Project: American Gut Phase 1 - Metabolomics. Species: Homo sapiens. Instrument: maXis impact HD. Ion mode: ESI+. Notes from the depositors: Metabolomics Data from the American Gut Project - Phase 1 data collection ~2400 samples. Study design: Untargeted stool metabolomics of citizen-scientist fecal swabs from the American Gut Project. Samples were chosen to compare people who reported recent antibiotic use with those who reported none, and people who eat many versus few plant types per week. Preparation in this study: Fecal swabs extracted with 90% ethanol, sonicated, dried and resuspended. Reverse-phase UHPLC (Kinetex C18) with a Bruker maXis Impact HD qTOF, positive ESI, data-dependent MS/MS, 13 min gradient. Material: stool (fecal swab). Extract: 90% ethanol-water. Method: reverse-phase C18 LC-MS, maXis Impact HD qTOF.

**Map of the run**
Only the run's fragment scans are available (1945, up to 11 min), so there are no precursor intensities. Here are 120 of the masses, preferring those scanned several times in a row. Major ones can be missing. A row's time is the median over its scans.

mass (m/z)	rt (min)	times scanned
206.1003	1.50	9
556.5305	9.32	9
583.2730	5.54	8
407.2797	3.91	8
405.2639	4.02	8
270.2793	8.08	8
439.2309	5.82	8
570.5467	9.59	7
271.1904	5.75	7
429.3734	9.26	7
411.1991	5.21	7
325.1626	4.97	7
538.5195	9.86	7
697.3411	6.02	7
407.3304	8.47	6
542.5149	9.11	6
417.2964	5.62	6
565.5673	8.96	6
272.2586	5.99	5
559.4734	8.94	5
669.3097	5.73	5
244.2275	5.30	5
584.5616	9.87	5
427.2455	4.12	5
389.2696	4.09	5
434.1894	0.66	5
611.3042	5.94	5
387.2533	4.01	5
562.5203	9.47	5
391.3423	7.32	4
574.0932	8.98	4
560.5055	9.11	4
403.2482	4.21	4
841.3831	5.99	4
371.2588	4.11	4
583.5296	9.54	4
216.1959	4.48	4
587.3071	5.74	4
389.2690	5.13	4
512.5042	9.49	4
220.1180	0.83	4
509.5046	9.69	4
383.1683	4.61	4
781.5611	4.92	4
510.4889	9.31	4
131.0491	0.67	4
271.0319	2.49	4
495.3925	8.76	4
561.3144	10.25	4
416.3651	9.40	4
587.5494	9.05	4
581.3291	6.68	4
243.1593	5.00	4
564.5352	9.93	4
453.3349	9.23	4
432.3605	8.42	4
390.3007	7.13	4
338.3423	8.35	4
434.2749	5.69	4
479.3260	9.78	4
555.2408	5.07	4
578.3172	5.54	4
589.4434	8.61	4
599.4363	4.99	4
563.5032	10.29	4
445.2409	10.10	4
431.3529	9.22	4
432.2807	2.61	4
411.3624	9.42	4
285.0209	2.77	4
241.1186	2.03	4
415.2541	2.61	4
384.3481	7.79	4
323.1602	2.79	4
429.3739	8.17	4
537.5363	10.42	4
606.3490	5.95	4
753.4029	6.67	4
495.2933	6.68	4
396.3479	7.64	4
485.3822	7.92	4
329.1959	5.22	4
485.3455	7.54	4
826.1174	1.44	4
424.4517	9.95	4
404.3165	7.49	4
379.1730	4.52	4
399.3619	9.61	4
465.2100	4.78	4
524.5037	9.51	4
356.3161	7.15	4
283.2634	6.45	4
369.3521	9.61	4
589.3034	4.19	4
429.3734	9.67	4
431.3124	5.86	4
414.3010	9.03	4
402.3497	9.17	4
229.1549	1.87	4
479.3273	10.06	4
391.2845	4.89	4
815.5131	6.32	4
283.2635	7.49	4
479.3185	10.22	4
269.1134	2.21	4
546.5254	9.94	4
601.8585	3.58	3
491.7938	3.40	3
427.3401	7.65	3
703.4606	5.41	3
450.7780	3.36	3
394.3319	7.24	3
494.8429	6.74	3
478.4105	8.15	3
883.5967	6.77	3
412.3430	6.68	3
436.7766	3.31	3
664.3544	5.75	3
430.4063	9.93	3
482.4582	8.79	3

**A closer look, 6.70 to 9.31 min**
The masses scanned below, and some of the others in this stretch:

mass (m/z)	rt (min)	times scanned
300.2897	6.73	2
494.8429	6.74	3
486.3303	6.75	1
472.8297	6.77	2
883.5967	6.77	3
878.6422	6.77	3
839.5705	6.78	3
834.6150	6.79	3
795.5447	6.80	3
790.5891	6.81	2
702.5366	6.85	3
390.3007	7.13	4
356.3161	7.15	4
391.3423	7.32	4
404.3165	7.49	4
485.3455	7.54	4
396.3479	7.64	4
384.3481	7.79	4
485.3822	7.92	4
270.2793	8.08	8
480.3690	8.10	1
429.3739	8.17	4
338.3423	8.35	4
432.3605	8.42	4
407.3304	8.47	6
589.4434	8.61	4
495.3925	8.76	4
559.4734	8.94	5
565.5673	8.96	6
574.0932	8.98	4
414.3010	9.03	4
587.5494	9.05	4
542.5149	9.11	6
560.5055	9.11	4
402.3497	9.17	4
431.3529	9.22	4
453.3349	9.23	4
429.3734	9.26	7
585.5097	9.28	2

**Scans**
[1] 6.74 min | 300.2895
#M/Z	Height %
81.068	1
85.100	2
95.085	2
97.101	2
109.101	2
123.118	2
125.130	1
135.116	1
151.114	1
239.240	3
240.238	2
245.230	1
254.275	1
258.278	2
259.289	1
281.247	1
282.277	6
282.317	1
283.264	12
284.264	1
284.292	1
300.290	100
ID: Ion formula C18H38NO2+; adduct and structure open. This scan alone may not settle the call.

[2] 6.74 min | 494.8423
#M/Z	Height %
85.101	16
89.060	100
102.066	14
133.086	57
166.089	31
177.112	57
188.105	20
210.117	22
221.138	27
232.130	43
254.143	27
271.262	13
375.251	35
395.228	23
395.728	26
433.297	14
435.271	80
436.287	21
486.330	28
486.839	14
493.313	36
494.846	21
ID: Small ions: 133.086 C6H13O3+, 102.066 C3H8N3O+, 89.060 C4H9O2+, 85.101 C6H13+. Possible markers: 133.086 (polyethylene glycol unit), 89.060 (polyethylene glycol unit). Formula: undetermined. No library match.

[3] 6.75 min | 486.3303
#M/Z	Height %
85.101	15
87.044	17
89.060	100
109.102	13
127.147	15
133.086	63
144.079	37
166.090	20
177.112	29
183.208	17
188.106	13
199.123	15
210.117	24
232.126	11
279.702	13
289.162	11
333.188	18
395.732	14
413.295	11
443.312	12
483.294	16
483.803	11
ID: Ion formula probably C26H45N3NaO4+. Confidence 0.53.
Annotated peaks:
  85.101 C6H13+
  87.044 C4H7O2+
  144.079 C8H11NNa+
  188.106 C12H14NO+
  199.123 C13H15N2+
  232.126 C7H19N3NaO4+

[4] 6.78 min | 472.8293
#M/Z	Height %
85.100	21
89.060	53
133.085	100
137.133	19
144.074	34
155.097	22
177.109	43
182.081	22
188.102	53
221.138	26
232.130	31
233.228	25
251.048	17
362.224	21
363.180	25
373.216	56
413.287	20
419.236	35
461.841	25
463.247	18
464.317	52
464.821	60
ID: Small ions: 89.060 C4H9O2+. Possible markers: 89.060 (polyethylene glycol unit). Formula: undetermined. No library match.

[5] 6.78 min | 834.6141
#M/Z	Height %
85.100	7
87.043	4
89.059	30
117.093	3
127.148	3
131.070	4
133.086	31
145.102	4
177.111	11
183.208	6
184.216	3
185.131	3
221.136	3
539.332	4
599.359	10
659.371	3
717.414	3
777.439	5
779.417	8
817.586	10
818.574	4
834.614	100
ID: Likely formula C41H84O15 ([M+NH4]+, ion C41H88NO15+). This scan alone may not settle the call. Confidence 0.70.
Annotated peaks:
  85.100 C6H13+
  89.059 C4H9O2+
  127.148 C9H19+
  131.070 C6H11O3+
  133.086 C6H13O3+
  177.111 C8H17O4+
  817.586 C41H85O15+ (loss of NH3)
  834.614 C41H88NO15+ (precursor)
Possible structures for C41H84O15 [M+NH4]+ (probability):
  CCCCCCCCCCCCCOCCOCCOCCOCCOCCOCCOCCOCCOCCOCCOCCOCCOCCOCCO, p=30%
  other, p=70%

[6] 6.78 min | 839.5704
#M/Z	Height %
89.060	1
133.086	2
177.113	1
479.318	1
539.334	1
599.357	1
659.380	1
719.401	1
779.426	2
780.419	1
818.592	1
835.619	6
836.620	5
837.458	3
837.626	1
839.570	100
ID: Appears at about the same time as scan 5, and together they fit one molecule, C41H84O15, as [M+NH4]+ there and [M+Na]+ here. The ion is then C41H84NaO15+.

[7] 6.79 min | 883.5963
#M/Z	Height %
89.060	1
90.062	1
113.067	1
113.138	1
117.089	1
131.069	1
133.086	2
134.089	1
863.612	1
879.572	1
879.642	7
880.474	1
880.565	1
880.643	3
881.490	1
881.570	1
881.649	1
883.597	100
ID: Ion formula probably C43H88NaO16+. Another ion of the same compound would help confirm this.

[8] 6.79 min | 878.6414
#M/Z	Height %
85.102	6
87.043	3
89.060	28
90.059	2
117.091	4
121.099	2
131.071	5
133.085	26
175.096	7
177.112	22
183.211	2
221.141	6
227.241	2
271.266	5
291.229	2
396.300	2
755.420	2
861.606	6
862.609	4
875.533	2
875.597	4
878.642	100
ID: Ion formula probably C43H92NO16+. Confidence 0.71.
Annotated peaks:
  85.102 C6H13+
  87.043 C4H7O2+
  89.060 C4H9O2+
  117.091 C6H13O2+
  133.085 C6H13O3+
  175.096 C8H15O4+
  177.112 C8H17O4+
  183.211 C13H27+
  221.141 C13H19NO2+•
  862.609 C42H88NO16+ (loss of CH4)
  878.642 C43H92NO16+ (precursor)

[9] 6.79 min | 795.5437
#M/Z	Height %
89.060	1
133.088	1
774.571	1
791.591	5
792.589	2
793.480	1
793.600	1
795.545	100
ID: Ion formula C39H80NaO14+; adduct and structure open. Another ion of the same compound would help confirm this.

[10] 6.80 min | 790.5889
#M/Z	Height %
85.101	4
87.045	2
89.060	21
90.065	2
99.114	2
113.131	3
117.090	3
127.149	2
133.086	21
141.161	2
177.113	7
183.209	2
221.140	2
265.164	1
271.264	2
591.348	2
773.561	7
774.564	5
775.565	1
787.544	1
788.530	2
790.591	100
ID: Likely formula C39H80O14 ([M+NH4]+, ion C39H84NO14+). Confidence 0.89. Class: Organooxygen compounds.
Annotated peaks:
  85.101 C6H13+
  87.045 C4H7O2+
  89.060 C4H9O2+
  113.131 C8H17+
  127.149 C9H19+
  133.086 C6H13O3+
  265.164 C12H25O6+
  271.264 C17H35O2+
  773.561 C39H81O14+ (loss of NH3)
  790.591 C39H84NO14+ (precursor)
Possible structures for C39H80O14 [M+NH4]+ (probability):
  CCCCCCCCCCCCCOCCOCCOCCOCCOCCOCCOCCOCCOCCOCCOCCOCCOCCO, p=37%
  CC(C)CCCCCCCCCCOCCOCCOCCOCCOCCOCCOCCOCCOCCOCCOCCOCCOCCO, p=6%
  other, p=57%

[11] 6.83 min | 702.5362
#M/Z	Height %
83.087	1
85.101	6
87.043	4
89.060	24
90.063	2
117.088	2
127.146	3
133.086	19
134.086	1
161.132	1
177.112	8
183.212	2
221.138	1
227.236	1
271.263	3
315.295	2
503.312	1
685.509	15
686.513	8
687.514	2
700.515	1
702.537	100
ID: Tentatively CCCCCCCCCCCCCOCCOCCOCCOCCOCCOCCOCCOCCOCCOCCOCCO or a related isomer (C35H72O12, [M+NH4]+). Confidence 0.52. Class: Organooxygen compounds.
Annotated peaks:
  85.101 C6H13+
  89.060 C4H9O2+
  133.086 C6H13O3+
  161.132 C12H17+
  177.112 C8H17O4+
  221.138 C10H21O5+
  227.236 C15H31O+
  271.263 C17H35O2+
  685.509 C35H73O12+ (loss of NH3)
  702.537 C35H76NO12+ (precursor)
Possible structures for C35H72O12 [M+NH4]+ (probability):
  CCCCCCCCCCCCCOCCOCCOCCOCCOCCOCCOCCOCCOCCOCCOCCO, p=41%
  CC(C)CCCCCCCCCCOCCOCCOCCOCCOCCOCCOCCOCCOCCOCCOCCO, p=7%
  other, p=52%

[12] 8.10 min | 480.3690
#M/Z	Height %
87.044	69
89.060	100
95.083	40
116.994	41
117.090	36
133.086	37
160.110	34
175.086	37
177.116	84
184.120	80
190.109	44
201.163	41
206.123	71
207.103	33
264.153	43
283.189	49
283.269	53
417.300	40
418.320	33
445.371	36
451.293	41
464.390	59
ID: Ion formula probably C28H50NO5+.

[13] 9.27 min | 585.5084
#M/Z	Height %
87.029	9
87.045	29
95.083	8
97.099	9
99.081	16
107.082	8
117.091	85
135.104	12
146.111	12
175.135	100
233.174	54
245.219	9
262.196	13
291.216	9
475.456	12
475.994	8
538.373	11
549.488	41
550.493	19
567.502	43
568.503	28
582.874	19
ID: Ion formula probably C35H69O6+. This scan alone may not settle the call. Confidence 0.85.
Annotated peaks:
  87.045 C4H7O2+
  99.081 C6H11O+
  117.091 C6H13O2+
  233.174 C12H25O4+
  291.216 C15H31O5+
  549.488 C35H65O4+ (loss of 2 H2O)

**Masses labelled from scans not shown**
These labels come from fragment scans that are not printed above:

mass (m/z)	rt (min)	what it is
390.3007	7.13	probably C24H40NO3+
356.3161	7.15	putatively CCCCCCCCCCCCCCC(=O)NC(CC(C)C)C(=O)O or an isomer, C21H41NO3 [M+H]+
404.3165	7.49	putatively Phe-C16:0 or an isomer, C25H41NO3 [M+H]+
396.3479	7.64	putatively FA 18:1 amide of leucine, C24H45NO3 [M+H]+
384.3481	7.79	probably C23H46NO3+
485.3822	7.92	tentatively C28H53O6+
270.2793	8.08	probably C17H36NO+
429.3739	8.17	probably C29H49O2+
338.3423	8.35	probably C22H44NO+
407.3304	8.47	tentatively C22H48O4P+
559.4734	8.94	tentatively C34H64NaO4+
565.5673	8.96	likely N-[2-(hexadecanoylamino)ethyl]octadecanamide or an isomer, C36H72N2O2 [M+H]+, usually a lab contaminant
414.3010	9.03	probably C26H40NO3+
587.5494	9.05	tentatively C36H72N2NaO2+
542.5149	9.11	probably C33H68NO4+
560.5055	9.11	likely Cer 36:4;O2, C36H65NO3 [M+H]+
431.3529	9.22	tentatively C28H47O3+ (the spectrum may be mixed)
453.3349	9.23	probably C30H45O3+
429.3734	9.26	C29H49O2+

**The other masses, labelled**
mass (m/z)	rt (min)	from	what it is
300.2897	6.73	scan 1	probably C18H38NO2+
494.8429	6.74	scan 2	unknown
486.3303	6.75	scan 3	tentatively C26H45N3NaO4+
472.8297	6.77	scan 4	unknown
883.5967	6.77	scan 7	tentatively C43H88NaO16+, in a PEG-type series, so probably a contaminant
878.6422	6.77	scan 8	tentatively C43H92NO16+, in a PEG-type series, so probably a contaminant
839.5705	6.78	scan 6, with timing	probably [M+Na]+ of the molecule that gives 834.6150 (C41H84O15), in a PEG-type series, so probably a contaminant
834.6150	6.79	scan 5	probably C41H84O15 [M+NH4]+, in a PEG-type series, so probably a contaminant
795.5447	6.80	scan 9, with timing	probably [M+Na]+ of the molecule that gives 790.5891 (C39H80O14), in a PEG-type series, so probably a contaminant
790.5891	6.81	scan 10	probably C39H80O14 [M+NH4]+, in a PEG-type series, so probably a contaminant
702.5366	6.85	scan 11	tentatively CCCCCCCCCCCCCOCCOCCOCCOCCOCCOCCOCCOCCOCCOCCOCCO or an isomer, C35H72O12 [M+NH4]+, usually a lab contaminant
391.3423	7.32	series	probably an ethoxylated polymer, one of a series with steps of C2H4O
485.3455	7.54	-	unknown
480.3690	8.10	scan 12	tentatively C28H50NO5+
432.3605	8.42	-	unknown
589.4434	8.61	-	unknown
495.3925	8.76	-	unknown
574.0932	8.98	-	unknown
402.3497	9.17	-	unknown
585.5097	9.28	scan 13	tentatively C35H69O6+

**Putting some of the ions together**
- At 6.79 min, 2 masses probably come from one molecule, C41H84O15, in a PEG-type series, so probably a contaminant: 834.6150 [M+NH4]+ and 839.5705 [M+Na]+.
- At 6.81 min, 2 masses probably come from one molecule, C39H80O14, in a PEG-type series, so probably a contaminant: 790.5891 [M+NH4]+ and 795.5447 [M+Na]+.